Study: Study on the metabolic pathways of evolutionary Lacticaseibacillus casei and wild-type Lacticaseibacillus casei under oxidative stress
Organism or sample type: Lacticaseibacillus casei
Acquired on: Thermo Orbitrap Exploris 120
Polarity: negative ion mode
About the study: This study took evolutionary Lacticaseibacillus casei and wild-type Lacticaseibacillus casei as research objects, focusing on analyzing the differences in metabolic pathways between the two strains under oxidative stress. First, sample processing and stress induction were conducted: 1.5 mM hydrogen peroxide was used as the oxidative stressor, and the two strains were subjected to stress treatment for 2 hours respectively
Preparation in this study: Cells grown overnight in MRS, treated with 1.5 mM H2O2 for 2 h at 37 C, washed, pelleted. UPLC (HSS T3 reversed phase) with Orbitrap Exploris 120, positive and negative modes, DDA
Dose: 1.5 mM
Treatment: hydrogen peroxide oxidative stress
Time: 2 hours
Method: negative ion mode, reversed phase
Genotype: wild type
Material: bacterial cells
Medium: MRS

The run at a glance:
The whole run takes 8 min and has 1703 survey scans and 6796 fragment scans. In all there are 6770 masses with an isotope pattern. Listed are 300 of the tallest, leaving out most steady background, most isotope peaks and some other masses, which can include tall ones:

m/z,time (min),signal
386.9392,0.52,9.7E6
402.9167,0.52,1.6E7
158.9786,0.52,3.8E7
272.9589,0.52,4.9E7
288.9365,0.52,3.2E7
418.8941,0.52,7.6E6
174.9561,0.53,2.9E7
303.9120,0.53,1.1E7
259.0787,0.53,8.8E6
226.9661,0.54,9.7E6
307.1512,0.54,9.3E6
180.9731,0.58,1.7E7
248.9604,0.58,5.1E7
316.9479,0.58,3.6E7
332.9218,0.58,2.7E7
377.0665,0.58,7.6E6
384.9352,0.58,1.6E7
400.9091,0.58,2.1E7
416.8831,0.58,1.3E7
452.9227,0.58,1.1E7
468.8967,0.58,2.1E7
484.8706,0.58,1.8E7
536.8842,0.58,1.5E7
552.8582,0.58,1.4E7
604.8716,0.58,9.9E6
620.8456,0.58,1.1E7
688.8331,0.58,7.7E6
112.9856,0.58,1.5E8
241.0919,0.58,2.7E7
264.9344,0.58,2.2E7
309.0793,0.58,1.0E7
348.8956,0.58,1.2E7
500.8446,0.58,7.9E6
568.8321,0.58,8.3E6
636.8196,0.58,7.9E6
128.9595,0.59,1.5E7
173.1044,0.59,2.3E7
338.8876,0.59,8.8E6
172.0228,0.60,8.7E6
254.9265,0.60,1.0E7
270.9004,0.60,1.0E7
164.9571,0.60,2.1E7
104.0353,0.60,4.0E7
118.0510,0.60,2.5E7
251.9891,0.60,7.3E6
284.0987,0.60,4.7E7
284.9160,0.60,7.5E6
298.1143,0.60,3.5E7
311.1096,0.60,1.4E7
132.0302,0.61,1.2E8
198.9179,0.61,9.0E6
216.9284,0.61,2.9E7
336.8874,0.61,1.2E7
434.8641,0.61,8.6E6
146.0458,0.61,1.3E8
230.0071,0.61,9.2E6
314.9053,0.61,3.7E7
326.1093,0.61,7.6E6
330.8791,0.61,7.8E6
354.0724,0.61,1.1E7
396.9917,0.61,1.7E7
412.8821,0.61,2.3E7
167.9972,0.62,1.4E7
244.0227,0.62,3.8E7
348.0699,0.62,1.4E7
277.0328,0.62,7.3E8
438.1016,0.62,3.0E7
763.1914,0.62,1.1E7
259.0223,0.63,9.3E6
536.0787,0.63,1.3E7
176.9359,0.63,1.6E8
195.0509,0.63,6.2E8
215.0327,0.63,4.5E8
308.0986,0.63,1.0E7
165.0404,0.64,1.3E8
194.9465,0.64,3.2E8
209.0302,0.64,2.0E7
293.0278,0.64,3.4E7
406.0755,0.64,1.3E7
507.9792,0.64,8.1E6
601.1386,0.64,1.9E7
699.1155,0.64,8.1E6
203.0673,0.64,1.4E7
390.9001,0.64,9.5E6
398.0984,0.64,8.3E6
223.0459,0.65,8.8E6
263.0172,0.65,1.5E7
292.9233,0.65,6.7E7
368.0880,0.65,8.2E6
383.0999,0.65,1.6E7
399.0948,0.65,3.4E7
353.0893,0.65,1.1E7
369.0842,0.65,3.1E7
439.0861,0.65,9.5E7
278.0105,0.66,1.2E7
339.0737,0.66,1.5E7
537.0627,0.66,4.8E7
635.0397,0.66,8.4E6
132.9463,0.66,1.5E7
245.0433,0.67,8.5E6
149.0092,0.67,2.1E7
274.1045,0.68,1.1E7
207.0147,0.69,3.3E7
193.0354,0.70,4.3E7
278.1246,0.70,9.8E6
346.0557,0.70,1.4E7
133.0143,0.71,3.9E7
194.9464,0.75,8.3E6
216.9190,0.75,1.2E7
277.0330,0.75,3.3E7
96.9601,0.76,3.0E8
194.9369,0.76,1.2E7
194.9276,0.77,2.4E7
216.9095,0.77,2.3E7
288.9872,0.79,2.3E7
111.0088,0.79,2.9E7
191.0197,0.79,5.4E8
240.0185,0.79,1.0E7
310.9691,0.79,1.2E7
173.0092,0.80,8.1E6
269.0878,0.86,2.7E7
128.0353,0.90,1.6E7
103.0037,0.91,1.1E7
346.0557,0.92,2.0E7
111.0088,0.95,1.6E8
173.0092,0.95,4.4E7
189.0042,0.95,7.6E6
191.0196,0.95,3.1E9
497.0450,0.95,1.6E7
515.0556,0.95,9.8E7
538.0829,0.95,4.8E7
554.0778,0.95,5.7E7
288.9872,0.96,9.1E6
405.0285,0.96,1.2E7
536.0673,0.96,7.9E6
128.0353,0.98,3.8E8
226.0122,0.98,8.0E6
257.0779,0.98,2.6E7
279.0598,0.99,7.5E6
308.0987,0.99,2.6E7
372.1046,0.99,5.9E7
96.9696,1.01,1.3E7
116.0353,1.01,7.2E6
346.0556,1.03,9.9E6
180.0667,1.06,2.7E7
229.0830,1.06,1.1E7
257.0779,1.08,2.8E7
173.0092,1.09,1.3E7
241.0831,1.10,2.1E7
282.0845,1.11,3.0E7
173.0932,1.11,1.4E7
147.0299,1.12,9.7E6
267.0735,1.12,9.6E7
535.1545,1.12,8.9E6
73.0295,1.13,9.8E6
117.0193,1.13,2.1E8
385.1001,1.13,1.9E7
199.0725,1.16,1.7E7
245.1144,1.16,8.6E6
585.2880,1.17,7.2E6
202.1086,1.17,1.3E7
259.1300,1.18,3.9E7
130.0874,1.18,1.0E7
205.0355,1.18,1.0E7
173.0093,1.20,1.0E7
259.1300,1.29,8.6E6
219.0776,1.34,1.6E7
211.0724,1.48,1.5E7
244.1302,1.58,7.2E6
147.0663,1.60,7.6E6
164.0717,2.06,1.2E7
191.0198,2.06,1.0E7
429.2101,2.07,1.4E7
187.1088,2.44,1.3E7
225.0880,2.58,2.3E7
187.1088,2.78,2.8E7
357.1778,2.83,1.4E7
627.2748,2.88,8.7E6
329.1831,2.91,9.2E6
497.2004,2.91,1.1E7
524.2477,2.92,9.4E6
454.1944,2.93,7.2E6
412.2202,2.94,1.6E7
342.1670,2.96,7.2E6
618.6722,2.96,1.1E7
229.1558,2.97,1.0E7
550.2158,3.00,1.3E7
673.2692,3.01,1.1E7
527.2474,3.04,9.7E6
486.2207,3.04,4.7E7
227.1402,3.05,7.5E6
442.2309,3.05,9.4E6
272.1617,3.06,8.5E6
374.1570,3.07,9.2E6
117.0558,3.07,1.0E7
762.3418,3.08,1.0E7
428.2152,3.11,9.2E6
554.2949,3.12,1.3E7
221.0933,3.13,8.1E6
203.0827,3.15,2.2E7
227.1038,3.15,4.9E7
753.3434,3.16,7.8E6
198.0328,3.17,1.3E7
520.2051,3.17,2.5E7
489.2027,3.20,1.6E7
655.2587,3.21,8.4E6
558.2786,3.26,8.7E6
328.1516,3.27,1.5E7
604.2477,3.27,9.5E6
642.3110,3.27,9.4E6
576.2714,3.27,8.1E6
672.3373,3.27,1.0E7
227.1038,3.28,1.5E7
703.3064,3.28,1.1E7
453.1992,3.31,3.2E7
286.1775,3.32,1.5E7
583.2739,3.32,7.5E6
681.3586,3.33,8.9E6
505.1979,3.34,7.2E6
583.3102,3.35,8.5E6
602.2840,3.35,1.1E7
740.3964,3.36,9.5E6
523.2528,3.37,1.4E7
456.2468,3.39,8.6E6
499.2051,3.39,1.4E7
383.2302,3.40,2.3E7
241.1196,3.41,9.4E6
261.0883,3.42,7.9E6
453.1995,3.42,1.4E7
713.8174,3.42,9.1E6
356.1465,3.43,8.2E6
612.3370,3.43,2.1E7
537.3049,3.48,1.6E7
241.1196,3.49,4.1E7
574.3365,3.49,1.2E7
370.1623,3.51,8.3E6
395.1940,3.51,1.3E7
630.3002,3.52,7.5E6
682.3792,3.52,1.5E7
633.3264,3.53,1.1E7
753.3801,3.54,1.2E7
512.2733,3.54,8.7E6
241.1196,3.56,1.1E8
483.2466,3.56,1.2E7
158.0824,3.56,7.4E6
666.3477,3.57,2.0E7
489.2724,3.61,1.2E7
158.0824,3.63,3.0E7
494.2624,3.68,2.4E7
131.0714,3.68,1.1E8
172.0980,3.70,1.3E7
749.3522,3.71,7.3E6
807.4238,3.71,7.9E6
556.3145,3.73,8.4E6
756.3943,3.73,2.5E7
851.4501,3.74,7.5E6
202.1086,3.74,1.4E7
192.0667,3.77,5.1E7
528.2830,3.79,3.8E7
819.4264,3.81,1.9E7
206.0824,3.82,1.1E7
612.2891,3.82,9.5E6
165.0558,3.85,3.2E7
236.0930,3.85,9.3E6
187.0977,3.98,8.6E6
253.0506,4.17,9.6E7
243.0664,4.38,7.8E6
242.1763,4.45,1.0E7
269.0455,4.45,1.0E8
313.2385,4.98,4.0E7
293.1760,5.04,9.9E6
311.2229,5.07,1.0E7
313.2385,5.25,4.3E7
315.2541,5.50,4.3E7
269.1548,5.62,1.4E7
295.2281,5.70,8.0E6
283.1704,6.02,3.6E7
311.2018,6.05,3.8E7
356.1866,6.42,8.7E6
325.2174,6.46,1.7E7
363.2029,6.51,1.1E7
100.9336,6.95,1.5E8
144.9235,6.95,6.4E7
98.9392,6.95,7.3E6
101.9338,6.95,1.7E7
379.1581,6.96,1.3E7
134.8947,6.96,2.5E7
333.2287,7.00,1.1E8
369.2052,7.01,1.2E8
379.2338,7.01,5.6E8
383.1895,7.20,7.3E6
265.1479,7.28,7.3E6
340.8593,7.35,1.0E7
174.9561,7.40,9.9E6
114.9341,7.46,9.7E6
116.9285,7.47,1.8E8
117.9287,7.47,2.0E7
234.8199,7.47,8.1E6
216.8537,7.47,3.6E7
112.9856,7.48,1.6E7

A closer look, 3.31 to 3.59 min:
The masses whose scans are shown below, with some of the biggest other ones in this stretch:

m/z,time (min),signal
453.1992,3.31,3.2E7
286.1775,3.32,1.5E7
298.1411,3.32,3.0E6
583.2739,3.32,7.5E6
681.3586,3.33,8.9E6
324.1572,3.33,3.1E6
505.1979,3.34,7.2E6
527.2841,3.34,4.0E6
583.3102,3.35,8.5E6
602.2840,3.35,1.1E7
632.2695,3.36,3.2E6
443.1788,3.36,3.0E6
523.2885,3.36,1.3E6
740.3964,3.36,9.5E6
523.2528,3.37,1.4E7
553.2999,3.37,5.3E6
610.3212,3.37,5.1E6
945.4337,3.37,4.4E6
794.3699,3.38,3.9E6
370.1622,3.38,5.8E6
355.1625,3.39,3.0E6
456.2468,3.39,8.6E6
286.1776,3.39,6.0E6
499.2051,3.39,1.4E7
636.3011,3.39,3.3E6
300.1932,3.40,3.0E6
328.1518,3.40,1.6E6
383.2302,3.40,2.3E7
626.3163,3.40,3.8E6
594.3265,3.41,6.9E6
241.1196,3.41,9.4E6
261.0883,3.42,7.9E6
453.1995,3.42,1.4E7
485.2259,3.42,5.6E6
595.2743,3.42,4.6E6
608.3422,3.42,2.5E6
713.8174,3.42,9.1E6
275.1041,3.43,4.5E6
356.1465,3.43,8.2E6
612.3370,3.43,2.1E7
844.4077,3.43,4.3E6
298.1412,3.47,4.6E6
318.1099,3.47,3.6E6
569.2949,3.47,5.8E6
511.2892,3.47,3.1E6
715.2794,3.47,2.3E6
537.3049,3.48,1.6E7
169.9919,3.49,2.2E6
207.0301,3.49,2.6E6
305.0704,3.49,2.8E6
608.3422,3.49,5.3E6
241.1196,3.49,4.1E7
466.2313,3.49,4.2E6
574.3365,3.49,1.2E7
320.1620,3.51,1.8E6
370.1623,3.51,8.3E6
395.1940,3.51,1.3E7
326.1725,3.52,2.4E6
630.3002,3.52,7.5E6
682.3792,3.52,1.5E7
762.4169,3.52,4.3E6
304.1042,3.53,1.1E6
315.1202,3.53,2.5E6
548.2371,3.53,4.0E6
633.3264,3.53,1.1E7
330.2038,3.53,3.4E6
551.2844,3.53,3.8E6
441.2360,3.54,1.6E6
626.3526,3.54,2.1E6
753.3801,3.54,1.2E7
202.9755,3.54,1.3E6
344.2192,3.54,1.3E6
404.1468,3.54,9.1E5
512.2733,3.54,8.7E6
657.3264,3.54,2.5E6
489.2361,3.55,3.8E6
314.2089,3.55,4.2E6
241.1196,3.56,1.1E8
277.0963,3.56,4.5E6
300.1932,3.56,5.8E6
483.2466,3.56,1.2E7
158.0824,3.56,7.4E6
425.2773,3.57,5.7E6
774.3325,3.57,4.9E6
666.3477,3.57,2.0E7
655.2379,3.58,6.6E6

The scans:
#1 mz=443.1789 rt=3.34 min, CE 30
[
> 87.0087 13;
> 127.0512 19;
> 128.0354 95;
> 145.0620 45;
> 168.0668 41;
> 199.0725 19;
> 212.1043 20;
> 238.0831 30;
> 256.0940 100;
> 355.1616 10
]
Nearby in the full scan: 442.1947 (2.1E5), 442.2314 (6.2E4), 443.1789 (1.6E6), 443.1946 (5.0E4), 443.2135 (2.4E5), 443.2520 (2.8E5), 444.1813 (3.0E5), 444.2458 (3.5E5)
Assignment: Likely magnesium adduct ion: MgC16H34NO9Cl-.

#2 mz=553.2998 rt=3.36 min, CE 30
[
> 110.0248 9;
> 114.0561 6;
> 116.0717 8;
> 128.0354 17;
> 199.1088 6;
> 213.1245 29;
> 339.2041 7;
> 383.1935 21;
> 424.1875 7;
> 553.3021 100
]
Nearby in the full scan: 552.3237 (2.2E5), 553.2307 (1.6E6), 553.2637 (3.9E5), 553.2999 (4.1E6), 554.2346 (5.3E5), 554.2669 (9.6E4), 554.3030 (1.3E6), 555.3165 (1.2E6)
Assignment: Best ion formula, uncertain: C25H41N6O8-.
Fragment ions: 110.0248 C5H4NO2-; 114.0561 C5H8NO2-; 116.0717 C5H10NO2-; 128.0354 C5H6NO3-; 199.1088 C9H15N2O3-; 213.1245 C10H17N2O3-; 339.2041 C16H27N4O4-; 383.1935 C17H27N4O6-; 424.1875 C23H26N3O5-; 553.3021 C25H41N6O8- precursor

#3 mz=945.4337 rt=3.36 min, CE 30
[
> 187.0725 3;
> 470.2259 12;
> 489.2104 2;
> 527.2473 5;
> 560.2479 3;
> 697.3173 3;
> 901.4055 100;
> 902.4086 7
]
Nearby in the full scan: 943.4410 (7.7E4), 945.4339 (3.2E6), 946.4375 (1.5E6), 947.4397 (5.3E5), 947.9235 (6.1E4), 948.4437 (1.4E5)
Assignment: Tentatively CC(C)CC(NC(=O)CNC(=O)C1CC(O)CN1C(=O)C(NC(=O)CNC(=O)C1CC(O)CN1C(=O)C(Cc1ccccc1)NC(=O)CN)C(C)O)C(=O)N1CC(O)CC1C(=O)NCC(=O)O or a related isomer (C42H62N10O15, [M-H]-).
Fragment ions: 901.4055 C40H57N10O14-

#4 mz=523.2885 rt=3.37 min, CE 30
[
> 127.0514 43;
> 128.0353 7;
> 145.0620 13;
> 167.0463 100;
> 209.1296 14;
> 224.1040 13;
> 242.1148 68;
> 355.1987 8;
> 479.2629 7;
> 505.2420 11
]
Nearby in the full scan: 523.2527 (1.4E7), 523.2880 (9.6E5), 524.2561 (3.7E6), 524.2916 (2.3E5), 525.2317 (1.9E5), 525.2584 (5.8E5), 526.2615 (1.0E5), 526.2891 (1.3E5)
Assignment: Best ion formula, uncertain: C24H39N6O7-. This ion alone may not settle the call. The spectrum may be mixed.
Fragment ions: 127.0514 C5H7N2O2-; 128.0353 C5H6NO3-; 145.0620 C5H9N2O3-; 167.0463 C7H7N2O3-; 209.1296 C11H17N2O2-; 224.1040 C10H14N3O3-; 242.1148 C10H16N3O4-; 355.1987 C16H27N4O5-; 479.2629 C22H35N6O6-

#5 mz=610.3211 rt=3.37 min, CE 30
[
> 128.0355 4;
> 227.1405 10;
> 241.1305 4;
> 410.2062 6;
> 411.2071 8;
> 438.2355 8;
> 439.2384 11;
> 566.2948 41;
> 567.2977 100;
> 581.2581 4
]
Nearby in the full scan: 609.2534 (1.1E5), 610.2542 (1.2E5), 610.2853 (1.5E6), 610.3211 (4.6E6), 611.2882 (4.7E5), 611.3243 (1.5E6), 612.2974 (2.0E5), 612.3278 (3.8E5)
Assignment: Ion formula C27H44N7O9-; adduct and structure open. This scan alone may not settle the call.

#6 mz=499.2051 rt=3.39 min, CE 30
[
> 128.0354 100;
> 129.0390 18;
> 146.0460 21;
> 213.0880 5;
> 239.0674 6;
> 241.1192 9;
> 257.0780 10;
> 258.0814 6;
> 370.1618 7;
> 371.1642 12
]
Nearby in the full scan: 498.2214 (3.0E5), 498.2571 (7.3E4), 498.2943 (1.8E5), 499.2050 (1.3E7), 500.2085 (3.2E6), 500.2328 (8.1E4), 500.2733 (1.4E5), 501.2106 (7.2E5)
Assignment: C21H31N4O10-; most likely C21H32N4O10 as [M-H]-. No structure assigned.
Fragment ions: 128.0354 C5H6NO3-; 146.0460 C5H8NO4-; 213.0880 C9H13N2O4-; 239.0674 C10H11N2O5-; 241.1192 C11H17N2O4-; 257.0780 C10H13N2O6-; 370.1618 C16H24N3O7-
Candidates for C21H32N4O10 [M-H]-, with the chance of each: CCC(C)C(NC(=O)C1CCC(=O)N1)C(=O)NC(CCC(=O)O)C(=O)NC(CCC(=O)O)C(=O)O (in silico) 0.09; CC(C)CC(NC(=O)C1CCC(=O)N1)C(=O)NC(CCC(=O)O)C(=O)NC(CCC(=O)O)C(=O)O (in silico) 0.08; other 0.83

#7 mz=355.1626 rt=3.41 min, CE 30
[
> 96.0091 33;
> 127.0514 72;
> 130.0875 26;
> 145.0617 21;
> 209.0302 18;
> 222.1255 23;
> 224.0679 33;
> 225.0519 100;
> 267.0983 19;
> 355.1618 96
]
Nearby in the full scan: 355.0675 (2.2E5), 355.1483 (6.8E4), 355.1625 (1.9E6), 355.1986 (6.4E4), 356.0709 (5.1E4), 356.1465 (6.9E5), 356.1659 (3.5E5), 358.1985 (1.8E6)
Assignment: Ion formula C15H23N4O6-; adduct and structure open. This scan alone may not settle the call.
Fragment ions: 96.0091 C4H2NO2-; 127.0514 C5H7N2O2-; 130.0875 C6H12NO2-; 145.0617 C5H9N2O3-; 222.1255 C11H16N3O2-; 224.0679 C9H10N3O4-; 225.0519 C9H9N2O5-; 267.0983 C12H15N2O5-; 355.1618 C15H23N4O6- precursor

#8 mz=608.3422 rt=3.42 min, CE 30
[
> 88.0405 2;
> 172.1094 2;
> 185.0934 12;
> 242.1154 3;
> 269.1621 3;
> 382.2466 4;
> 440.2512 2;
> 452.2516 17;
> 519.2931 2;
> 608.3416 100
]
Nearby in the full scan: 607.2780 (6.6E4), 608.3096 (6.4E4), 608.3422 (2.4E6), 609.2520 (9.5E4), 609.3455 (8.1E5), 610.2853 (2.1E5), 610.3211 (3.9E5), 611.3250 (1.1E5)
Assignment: C28H46N7O8-; most likely C28H47N7O8 as [M-H]-. No structure assigned. Class: Polypeptides.
Fragment ions: 88.0405 C3H6NO2-; 172.1094 C7H14N3O2-; 185.0934 C8H13N2O3-; 269.1621 C12H21N4O3-; 382.2466 C18H32N5O4-; 440.2512 C20H34N5O6-; 452.2516 C21H34N5O6-; 519.2931 C25H39N6O6-; 608.3416 C28H46N7O8- precursor

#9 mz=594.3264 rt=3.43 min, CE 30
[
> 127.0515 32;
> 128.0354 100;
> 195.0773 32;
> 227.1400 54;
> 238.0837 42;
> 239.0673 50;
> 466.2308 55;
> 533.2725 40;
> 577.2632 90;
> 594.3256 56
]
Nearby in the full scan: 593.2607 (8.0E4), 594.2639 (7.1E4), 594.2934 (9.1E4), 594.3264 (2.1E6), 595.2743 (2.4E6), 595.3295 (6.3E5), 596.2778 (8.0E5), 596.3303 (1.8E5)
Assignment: Ion formula C27H44N7O8-; adduct and structure open. This scan alone may not settle the call.
Fragment ions: 127.0515 C5H7N2O2-; 128.0354 C5H6NO3-; 195.0773 C9H11N2O3-; 227.1400 C11H19N2O3-; 239.0673 C10H11N2O5-; 466.2308 C21H32N5O7-; 533.2725 C25H37N6O7-; 594.3256 C27H44N7O8- precursor

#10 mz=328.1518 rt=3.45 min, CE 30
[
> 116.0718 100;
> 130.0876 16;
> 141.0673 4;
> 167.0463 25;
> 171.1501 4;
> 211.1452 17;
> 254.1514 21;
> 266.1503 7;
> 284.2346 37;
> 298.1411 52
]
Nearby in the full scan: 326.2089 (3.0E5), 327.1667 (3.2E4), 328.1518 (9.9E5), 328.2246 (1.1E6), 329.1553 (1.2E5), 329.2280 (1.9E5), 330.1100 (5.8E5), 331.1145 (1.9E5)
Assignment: C14H22N3O6-; most likely C14H23N3O6 as [M-H]-. No structure assigned. The spectrum may be mixed.
Fragment ions: 116.0718 C5H10NO2-; 130.0876 C6H12NO2-; 167.0463 C7H7N2O3-; 171.1501 C9H19N2O-; 211.1452 C11H19N2O2-; 254.1514 C12H20N3O3-; 266.1503 C13H20N3O3-; 298.1411 C13H20N3O5-

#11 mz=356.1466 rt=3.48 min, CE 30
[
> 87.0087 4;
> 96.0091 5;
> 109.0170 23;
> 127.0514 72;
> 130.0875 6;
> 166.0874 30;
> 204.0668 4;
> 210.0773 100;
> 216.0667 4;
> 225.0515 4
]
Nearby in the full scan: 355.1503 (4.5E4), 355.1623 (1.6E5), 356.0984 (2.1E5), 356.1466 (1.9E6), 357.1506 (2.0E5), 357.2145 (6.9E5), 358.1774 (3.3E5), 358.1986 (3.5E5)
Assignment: C15H22N3O7-; most likely C15H23N3O7 as [M-H]-. No structure assigned.
Fragment ions: 96.0091 C4H2NO2-; 109.0170 C5H3NO2-•; 127.0514 C5H7N2O2-; 130.0875 C6H12NO2-; 166.0874 C9H12NO2-; 204.0668 C11H10NO3-; 210.0773 C10H12NO4-; 225.0515 C9H9N2O5-
Candidates for C15H23N3O7 [M-H]-, with the chance of each: CCC(C)C(NC(=O)C(CC(=O)O)NC(=O)C1CCC(=O)N1)C(=O)O (in silico) 0.14; CC(C)CC(NC(=O)C(CC(=O)O)NC(=O)C1CCC(=O)N1)C(=O)O (in silico) 0.05; other 0.81

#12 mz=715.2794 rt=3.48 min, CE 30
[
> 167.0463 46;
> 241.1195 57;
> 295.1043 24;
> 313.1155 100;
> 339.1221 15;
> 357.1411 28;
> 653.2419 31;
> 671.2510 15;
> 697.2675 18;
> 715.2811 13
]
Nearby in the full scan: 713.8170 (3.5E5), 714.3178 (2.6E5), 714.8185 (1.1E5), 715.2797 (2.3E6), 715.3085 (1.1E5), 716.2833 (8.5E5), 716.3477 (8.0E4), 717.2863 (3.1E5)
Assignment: C29H43N6O15-; most likely C29H44N6O15 as [M-H]-. No structure assigned.
Fragment ions: 167.0463 C7H7N2O3-; 241.1195 C11H17N2O4-; 313.1155 C12H17N4O6-; 653.2419 C27H37N6O13-; 671.2510 C27H39N6O14-; 697.2675 C29H41N6O14-; 715.2811 C29H43N6O15- precursor

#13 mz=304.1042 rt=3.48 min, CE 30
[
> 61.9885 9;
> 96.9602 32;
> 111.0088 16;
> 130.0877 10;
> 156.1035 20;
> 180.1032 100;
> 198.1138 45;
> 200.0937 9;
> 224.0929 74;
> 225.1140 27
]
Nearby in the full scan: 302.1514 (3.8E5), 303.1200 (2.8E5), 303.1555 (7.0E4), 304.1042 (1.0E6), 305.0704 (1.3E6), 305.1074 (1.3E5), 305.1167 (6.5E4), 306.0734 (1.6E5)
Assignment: C12H18NO8-; most likely C12H19NO8 as [M-H]-. No structure assigned.
Fragment ions: 111.0088 C5H3O3-; 130.0877 C6H12NO2-; 156.1035 C8H14NO2-; 180.1032 C10H14NO2-; 198.1138 C10H16NO3-; 200.0937 C9H14NO4-; 224.0929 C11H14NO4-
Candidates for C12H19NO8 [M-H]-, with the chance of each: CC(C)CC(NC(=O)C(O)(CC(=O)O)CC(=O)O)C(=O)O (in silico) 0.07; CCC(C)C(NC(=O)C(O)(CC(=O)O)CC(=O)O)C(=O)O (in silico) 0.05; CC(C)CC(NC(=O)CC(O)(CC(=O)O)C(=O)O)C(=O)O (in silico) 0.03; other 0.85

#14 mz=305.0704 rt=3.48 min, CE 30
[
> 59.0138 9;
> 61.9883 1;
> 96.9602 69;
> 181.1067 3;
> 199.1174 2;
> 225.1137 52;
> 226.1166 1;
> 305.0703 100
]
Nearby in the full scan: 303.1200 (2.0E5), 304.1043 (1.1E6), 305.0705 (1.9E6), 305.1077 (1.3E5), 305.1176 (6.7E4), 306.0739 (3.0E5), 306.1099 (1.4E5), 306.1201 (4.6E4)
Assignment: C12H17O7S-; most likely C12H18O7S as [M-H]-. No structure assigned.
Fragment ions: 59.0138 C2H3O2-; 96.9602 HO4S-; 225.1137 C12H17O4-; 305.0703 C12H17O7S- precursor

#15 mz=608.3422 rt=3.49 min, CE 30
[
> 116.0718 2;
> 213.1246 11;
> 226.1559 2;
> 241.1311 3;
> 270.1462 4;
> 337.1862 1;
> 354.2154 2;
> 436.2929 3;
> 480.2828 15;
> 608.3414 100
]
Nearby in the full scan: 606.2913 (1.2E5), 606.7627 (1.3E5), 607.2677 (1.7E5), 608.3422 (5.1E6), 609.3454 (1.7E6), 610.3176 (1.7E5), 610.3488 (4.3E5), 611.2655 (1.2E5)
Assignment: C28H46N7O8-; most likely C28H47N7O8 as [M-H]-. No structure assigned.
Fragment ions: 116.0718 C5H10NO2-; 213.1246 C10H17N2O3-; 226.1559 C11H20N3O2-; 241.1311 C10H17N4O3-; 270.1462 C12H20N3O4-; 337.1862 C15H29O8-; 354.2154 C16H28N5O4-; 480.2828 C23H38N5O6-; 608.3414 C28H46N7O8- precursor

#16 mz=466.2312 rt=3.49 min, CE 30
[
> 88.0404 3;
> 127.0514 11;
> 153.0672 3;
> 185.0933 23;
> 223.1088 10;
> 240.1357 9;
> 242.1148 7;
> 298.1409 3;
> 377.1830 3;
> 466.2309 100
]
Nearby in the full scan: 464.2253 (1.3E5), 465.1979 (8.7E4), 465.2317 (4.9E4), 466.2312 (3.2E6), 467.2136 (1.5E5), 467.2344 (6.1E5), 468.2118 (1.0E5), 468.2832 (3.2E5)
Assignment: Ion formula C21H32N5O7-; adduct and structure open. Class: Polypeptides.
Fragment ions: 88.0404 C3H6NO2-; 127.0514 C5H7N2O2-; 153.0672 C7H9N2O2-; 185.0933 C8H13N2O3-; 223.1088 C11H15N2O3-; 240.1357 C11H18N3O3-; 242.1148 C10H16N3O4-; 298.1409 C13H20N3O5-; 377.1830 C18H25N4O5-; 466.2309 C21H32N5O7- precursor

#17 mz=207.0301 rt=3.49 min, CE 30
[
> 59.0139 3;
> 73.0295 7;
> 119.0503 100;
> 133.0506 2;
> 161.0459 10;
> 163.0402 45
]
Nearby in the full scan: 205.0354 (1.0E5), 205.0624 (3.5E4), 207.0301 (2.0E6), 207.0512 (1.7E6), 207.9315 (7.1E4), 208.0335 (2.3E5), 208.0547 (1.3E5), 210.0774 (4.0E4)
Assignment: C10H7O5-; most likely C10H8O5 as [M-H]-. No structure assigned.
Fragment ions: 119.0503 C8H7O-; 163.0402 C9H7O3-
Candidates for C10H8O5 [M-H]-, with the chance of each: 5-[(E)-2-carboxyethenyl]-2-hydroxybenzoic acid, O=C(O)C=Cc1ccc(O)c(C(=O)O)c1 0.04; 4-(2-carboxyethenyl)-2-hydroxybenzoic acid, O=C(O)C=Cc1ccc(C(=O)O)c(O)c1 0.03; 2-(4-hydroxy-3-oxo-1H-2-benzofuran-1-yl)acetic acid, O=C(O)CC1OC(=O)c2c(O)cccc21 0.03; other 0.90

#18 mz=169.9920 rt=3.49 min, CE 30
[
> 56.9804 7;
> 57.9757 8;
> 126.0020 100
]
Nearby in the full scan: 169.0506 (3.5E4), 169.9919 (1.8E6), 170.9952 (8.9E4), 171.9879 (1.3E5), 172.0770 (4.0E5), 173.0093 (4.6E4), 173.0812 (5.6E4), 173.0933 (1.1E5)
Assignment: C6H4NO3S-; most likely C6H5NO3S as [M-H]-. No structure assigned.
Fragment ions: 56.9804 C2HS-; 57.9757 CNS-; 126.0020 C5H4NOS-
Candidates for C6H5NO3S [M-H]-, with the chance of each: 2-acetyl-1,3-thiazole-4-carboxylic acid, CC(=O)c1nc(C(=O)O)cs1 0.23; 5-acetyl-1,3-thiazole-2-carboxylic acid, CC(=O)c1cnc(C(=O)O)s1 0.04; 2-acetyl-1,3-thiazole-5-carboxylic acid, CC(=O)c1ncc(C(=O)O)s1 0.03; other 0.70

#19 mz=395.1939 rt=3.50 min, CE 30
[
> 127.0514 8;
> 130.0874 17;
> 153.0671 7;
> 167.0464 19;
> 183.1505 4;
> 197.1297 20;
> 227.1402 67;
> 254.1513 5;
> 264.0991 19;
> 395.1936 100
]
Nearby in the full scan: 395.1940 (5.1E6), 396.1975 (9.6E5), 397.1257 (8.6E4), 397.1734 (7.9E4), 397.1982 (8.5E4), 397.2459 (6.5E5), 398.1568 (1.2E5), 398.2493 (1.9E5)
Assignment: Ion formula C18H27N4O6-; adduct and structure open.
Fragment ions: 127.0514 C5H7N2O2-; 130.0874 C6H12NO2-; 153.0671 C7H9N2O2-; 167.0464 C7H7N2O3-; 183.1505 C10H19N2O-; 197.1297 C10H17N2O2-; 227.1402 C11H19N2O3-; 254.1513 C12H20N3O3-; 264.0991 C12H14N3O4-; 395.1936 C18H27N4O6- precursor

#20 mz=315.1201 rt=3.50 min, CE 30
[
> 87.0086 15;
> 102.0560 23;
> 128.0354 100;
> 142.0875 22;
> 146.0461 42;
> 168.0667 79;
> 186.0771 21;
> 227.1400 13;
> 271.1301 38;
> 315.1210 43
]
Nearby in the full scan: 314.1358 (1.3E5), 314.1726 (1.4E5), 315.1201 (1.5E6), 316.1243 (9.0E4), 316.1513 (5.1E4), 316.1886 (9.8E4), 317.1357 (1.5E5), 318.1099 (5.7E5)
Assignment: Ion formula C13H19N2O7-; adduct and structure open. Class: Carboxylic acids and derivatives.
Fragment ions: 87.0086 C3H3O3-; 102.0560 C4H8NO2-; 128.0354 C5H6NO3-; 142.0875 C7H12NO2-; 146.0461 C5H8NO4-; 168.0667 C8H10NO3-; 186.0771 C8H12NO4-; 227.1400 C11H19N2O3-; 271.1301 C12H19N2O5-; 315.1210 C13H19N2O7- precursor

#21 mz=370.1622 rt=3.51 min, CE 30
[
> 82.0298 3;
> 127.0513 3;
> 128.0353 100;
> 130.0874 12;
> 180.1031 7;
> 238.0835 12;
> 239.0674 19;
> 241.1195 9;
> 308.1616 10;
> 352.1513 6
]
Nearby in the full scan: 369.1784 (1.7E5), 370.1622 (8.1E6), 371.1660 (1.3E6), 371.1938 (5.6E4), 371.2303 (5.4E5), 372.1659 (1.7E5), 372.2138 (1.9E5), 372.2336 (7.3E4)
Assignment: C16H24N3O7-; most likely C16H25N3O7 as [M-H]-. No structure assigned.
Fragment ions: 128.0353 C5H6NO3-; 130.0874 C6H12NO2-; 180.1031 C10H14NO2-; 238.0835 C10H12N3O4-; 239.0674 C10H11N2O5-; 241.1195 C11H17N2O4-; 308.1616 C15H22N3O4-; 352.1513 C16H22N3O6-

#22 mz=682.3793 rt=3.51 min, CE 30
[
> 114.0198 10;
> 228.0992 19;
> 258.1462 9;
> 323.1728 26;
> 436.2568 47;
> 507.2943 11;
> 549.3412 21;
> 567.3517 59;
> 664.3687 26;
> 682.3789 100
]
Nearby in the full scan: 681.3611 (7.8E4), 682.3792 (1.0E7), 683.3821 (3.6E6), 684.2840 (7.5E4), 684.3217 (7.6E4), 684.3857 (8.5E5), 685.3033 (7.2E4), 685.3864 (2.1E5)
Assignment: C31H52N7O10-; most likely C31H53N7O10 as [M-H]-. No structure assigned. Class: Carboxylic acids and derivatives.
Fragment ions: 114.0198 C4H4NO3-; 228.0992 C9H14N3O4-; 258.1462 C11H20N3O4-; 323.1728 C15H23N4O4-; 436.2568 C21H34N5O5-; 507.2943 C24H39N6O6-; 549.3412 C27H45N6O6-; 567.3517 C27H47N6O7-; 664.3687 C31H50N7O9-; 682.3789 C31H52N7O10- precursor

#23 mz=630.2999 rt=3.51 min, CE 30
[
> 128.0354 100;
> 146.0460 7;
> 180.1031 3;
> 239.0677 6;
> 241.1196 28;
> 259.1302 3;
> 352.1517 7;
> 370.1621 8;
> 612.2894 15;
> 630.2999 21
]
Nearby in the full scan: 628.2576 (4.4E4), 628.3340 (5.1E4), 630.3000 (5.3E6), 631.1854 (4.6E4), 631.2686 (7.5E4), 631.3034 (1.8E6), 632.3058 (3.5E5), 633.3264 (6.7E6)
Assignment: C27H44N5O12-; most likely C27H45N5O12 as [M-H]-. No structure assigned.
Fragment ions: 128.0354 C5H6NO3-; 146.0460 C5H8NO4-; 239.0677 C10H11N2O5-; 241.1196 C11H17N2O4-; 352.1517 C16H22N3O6-; 370.1621 C16H24N3O7-; 612.2894 C27H42N5O11-; 630.2999 C27H44N5O12- precursor

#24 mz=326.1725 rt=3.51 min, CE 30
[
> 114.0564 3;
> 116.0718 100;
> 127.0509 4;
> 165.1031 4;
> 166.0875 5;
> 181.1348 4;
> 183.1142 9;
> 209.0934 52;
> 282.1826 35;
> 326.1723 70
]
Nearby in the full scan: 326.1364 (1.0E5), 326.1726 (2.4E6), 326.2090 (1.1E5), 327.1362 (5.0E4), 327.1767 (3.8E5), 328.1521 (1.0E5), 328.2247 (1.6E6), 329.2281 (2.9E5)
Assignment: Ion formula C15H24N3O5-; adduct and structure open.
Fragment ions: 116.0718 C5H10NO2-; 165.1031 C9H13N2O-; 166.0875 C9H12NO2-; 183.1142 C9H15N2O2-; 209.0934 C10H13N2O3-; 282.1826 C14H24N3O3-; 326.1723 C15H24N3O5- precursor

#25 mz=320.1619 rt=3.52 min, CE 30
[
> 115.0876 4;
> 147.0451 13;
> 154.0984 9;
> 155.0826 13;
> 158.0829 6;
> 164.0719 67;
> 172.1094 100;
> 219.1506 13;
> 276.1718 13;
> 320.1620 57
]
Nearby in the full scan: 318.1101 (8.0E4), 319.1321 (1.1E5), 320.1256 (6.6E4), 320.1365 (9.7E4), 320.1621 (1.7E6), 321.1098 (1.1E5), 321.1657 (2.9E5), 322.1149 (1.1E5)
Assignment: C16H22N3O4-; most likely C16H23N3O4 as [M-H]-. No structure assigned.
Fragment ions: 115.0876 C5H11N2O-; 147.0451 C9H7O2-; 154.0984 C7H12N3O-; 155.0826 C7H11N2O2-; 158.0829 C7H12NO3-; 164.0719 C9H10NO2-; 172.1094 C7H14N3O2-; 219.1506 C13H19N2O-; 276.1718 C15H22N3O2-; 320.1620 C16H22N3O4- precursor

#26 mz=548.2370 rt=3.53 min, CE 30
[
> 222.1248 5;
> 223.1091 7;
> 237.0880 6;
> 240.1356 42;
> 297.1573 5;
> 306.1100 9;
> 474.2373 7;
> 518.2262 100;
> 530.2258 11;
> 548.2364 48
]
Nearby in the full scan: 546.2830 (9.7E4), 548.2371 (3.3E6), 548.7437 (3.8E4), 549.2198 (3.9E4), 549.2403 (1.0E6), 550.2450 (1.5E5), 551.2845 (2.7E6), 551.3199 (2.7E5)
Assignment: C25H34N5O9-; most likely C25H35N5O9 as [M-H]-. No structure assigned. Class: Polypeptides.
Fragment ions: 222.1248 C11H16N3O2-; 223.1091 C11H15N2O3-; 237.0880 C11H13N2O4-; 240.1356 C11H18N3O3-; 297.1573 C13H21N4O4-; 306.1100 C14H16N3O5-; 518.2262 C24H32N5O8-; 530.2258 C25H32N5O8-; 548.2364 C25H34N5O9- precursor

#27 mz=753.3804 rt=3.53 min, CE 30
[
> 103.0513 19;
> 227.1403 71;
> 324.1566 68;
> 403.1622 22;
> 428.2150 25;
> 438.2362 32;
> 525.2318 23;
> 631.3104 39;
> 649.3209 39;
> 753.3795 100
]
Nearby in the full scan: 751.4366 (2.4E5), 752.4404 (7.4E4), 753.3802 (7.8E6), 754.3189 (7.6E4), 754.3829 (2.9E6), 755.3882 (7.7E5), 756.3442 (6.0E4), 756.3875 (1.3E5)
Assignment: C33H53N8O12-; most likely C33H54N8O12 as [M-H]-. No structure assigned.
Fragment ions: 103.0513 C3H7N2O2-; 227.1403 C11H19N2O3-; 324.1566 C15H22N3O5-; 438.2362 C20H32N5O6-; 525.2318 C22H33N6O9-; 631.3104 C30H43N6O9-; 649.3209 C30H45N6O10-; 753.3795 C33H53N8O12- precursor

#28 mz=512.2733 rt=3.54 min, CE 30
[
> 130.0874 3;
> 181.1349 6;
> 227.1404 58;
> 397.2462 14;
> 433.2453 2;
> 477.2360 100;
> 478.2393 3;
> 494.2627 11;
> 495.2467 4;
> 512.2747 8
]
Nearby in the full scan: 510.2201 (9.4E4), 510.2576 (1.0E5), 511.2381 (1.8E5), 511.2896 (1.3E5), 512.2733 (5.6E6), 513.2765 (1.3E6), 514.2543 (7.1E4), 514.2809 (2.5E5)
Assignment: C23H38N5O8-; most likely C23H39N5O8 as [M-H]-. No structure assigned. Class: Polypeptides.
Fragment ions: 181.1349 C10H17N2O-; 227.1404 C11H19N2O3-; 397.2462 C19H33N4O5-; 477.2360 C23H33N4O7-; 494.2627 C23H36N5O7-; 512.2747 C23H38N5O8- precursor

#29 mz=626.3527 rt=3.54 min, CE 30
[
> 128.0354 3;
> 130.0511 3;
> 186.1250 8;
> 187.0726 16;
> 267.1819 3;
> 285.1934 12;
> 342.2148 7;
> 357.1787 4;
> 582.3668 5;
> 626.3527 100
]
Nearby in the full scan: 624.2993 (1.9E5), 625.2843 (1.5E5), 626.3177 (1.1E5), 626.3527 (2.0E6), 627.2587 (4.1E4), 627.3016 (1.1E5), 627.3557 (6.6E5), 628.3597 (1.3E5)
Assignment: C28H48N7O9-; most likely C28H49N7O9 as [M-H]-. No structure assigned.
Fragment ions: 128.0354 C5H6NO3-; 130.0511 C5H8NO3-; 186.1250 C8H16N3O2-; 187.0726 C7H11N2O4-; 285.1934 C13H25N4O3-; 342.2148 C15H28N5O4-; 357.1787 C15H25N4O6-; 626.3527 C28H48N7O9- precursor

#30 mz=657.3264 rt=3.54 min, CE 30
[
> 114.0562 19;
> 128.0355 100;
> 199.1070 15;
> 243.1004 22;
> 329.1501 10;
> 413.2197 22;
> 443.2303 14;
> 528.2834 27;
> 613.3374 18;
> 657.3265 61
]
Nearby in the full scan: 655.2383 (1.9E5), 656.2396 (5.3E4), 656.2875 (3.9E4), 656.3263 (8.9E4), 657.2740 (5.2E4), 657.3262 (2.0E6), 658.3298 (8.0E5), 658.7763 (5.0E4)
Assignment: Ion formula C32H45N6O9-; adduct and structure open.
Fragment ions: 114.0562 C5H8NO2-; 128.0355 C5H6NO3-; 199.1070 C7H13N5O2-•; 243.1004 C11H11N6O-; 329.1501 C18H21N2O4-; 413.2197 C22H29N4O4-; 443.2303 C23H31N4O5-; 528.2834 C27H38N5O6-; 613.3374 C31H45N6O7-; 657.3265 C32H45N6O9- precursor

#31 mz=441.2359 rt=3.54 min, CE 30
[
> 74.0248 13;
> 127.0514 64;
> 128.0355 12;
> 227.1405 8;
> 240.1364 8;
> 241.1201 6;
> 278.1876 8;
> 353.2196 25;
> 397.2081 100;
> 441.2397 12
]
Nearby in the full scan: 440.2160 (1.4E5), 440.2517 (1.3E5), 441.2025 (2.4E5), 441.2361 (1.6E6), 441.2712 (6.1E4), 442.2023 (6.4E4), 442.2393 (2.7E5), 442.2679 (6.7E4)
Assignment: C20H33N4O7-; most likely C20H34N4O7 as [M-H]-. No structure assigned. Class: Polypeptides.
Fragment ions: 74.0248 C2H4NO2-; 127.0514 C5H7N2O2-; 128.0355 C5H6NO3-; 227.1405 C11H19N2O3-; 241.1201 C11H17N2O4-; 278.1876 C15H24N3O2-; 353.2196 C17H29N4O4-; 397.2081 C18H29N4O6-; 441.2397 C20H33N4O7- precursor

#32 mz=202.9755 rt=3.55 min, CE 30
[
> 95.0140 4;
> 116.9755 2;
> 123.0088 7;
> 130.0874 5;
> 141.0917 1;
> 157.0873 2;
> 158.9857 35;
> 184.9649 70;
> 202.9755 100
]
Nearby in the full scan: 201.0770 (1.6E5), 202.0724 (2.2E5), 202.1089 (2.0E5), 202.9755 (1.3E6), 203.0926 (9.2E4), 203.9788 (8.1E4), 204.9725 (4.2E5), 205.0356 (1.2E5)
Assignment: C7H4ClO5-; most likely C7H5ClO5 as [M-H]-. No structure assigned.
Fragment ions: 95.0140 C5H3O2-; 158.9857 C6H4ClO3-; 202.9755 C7H4ClO5- precursor

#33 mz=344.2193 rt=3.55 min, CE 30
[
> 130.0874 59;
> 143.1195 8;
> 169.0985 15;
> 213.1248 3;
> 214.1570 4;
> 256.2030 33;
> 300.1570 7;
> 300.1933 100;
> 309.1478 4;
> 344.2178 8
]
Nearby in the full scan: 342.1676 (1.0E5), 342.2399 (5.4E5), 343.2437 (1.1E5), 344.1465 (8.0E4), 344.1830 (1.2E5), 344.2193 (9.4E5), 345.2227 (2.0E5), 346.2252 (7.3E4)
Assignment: C16H30N3O5-; most likely C16H31N3O5 as [M-H]-. No structure assigned.
Fragment ions: 130.0874 C6H12NO2-; 143.1195 C7H15N2O-; 169.0985 C8H13N2O2-; 256.2030 C13H26N3O2-; 300.1570 C13H22N3O5-; 300.1933 C14H26N3O4-; 344.2178 C16H30N3O5- precursor

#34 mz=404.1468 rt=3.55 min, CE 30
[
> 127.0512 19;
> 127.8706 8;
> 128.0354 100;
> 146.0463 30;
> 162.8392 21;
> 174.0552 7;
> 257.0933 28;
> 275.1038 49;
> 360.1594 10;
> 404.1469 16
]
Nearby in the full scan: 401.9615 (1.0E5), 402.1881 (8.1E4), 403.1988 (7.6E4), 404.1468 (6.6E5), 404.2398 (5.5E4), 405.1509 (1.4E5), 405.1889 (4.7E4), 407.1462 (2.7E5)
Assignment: Best ion formula, uncertain: C19H22N3O7-.
Fragment ions: 127.0512 C5H7N2O2-; 128.0354 C5H6NO3-; 146.0463 C5H8NO4-; 174.0552 C10H8NO2-; 257.0933 C14H13N2O3-; 275.1038 C14H15N2O4-; 404.1469 C19H22N3O7- precursor

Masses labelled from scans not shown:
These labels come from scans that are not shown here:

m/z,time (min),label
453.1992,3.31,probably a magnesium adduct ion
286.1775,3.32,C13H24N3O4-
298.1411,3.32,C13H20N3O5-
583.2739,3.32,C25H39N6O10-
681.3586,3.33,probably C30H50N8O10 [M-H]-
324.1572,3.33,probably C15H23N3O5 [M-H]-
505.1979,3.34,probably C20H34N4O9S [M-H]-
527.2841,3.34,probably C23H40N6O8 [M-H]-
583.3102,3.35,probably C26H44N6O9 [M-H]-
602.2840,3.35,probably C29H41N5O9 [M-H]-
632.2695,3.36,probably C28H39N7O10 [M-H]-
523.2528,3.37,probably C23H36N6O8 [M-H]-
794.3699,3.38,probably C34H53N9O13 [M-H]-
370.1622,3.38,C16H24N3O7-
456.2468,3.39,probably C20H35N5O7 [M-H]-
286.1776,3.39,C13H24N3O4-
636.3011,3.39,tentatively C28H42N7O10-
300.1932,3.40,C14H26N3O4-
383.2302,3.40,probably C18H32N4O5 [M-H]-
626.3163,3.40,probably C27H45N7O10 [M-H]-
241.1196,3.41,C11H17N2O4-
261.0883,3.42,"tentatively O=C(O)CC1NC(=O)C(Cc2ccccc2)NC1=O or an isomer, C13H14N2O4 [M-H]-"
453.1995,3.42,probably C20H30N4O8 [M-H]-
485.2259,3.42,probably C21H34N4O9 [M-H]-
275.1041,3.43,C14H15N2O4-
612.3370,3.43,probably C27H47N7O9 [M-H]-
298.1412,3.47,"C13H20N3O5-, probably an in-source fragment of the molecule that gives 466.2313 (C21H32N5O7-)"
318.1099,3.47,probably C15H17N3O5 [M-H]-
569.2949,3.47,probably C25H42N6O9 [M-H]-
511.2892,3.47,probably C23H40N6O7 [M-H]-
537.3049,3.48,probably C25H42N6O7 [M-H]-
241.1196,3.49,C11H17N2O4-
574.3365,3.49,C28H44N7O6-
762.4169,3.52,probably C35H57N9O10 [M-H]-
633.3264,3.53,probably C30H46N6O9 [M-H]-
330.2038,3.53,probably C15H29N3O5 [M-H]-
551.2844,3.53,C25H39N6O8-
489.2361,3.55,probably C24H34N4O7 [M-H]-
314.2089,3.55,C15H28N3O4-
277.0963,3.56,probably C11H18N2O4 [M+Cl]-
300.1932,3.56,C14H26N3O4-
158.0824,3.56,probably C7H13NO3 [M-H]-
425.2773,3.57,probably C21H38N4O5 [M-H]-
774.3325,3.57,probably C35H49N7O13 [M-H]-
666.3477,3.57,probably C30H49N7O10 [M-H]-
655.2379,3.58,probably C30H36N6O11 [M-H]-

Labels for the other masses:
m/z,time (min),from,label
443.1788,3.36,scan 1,probably a magnesium adduct ion
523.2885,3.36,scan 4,tentatively C24H39N6O7- (the spectrum may be mixed)
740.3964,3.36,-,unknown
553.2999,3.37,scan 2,tentatively C25H41N6O8-
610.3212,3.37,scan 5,probably C27H44N7O9-
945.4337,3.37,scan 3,"tentatively CC(C)CC(NC(=O)CNC(=O)C1CC(O)CN1C(=O)C(NC(=O)CNC(=O)C1CC(O)CN1C(=O)C(Cc1ccccc1)NC(=O)CN)C(C)O)C(=O)N1CC(O)CC1C(=O)NCC(=O)O or an isomer, C42H62N10O15 [M-H]-"
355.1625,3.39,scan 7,probably C15H23N4O6-
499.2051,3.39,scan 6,probably C21H32N4O10 [M-H]-
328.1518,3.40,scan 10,probably C14H23N3O6 [M-H]- (the spectrum may be mixed)
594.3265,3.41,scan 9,probably C27H44N7O8-
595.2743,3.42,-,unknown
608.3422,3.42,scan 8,probably C28H47N7O8 [M-H]-
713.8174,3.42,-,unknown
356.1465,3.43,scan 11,probably C15H23N3O7 [M-H]-
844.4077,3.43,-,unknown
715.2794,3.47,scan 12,probably C29H44N6O15 [M-H]-
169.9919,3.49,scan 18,probably C6H5NO3S [M-H]-
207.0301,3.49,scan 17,probably C10H8O5 [M-H]-
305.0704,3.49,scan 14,probably C12H18O7S [M-H]-
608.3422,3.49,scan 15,probably C28H47N7O8 [M-H]-
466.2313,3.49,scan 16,C21H32N5O7-
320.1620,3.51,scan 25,probably C16H23N3O4 [M-H]-
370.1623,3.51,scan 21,probably C16H25N3O7 [M-H]-
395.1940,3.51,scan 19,C18H27N4O6-
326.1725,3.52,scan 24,C15H24N3O5-
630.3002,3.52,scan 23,probably C27H45N5O12 [M-H]-
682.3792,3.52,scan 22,probably C31H53N7O10 [M-H]-
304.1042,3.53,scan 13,probably C12H19NO8 [M-H]-
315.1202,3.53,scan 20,C13H19N2O7-
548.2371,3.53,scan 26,probably C25H35N5O9 [M-H]-
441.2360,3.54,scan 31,probably C20H34N4O7 [M-H]-
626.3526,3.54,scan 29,probably C28H49N7O9 [M-H]-
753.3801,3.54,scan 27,probably C33H54N8O12 [M-H]-
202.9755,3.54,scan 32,probably C7H5ClO5 [M-H]-
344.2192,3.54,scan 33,probably C16H31N3O5 [M-H]-
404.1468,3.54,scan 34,tentatively C19H22N3O7-
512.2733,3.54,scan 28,probably C23H39N5O8 [M-H]-
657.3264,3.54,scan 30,C32H45N6O9-
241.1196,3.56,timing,probably [M-H]- of the molecule that gives 277.0963 (C11H18N2O4)
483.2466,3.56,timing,probably [2M-H]- of the molecule that gives 277.0963 (C11H18N2O4)

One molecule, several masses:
- At 3.56 min, 3 masses probably come from one molecule, C11H18N2O4: 277.0963 [M+Cl]-, 241.1196 [M-H]- and 483.2466 [2M-H]-.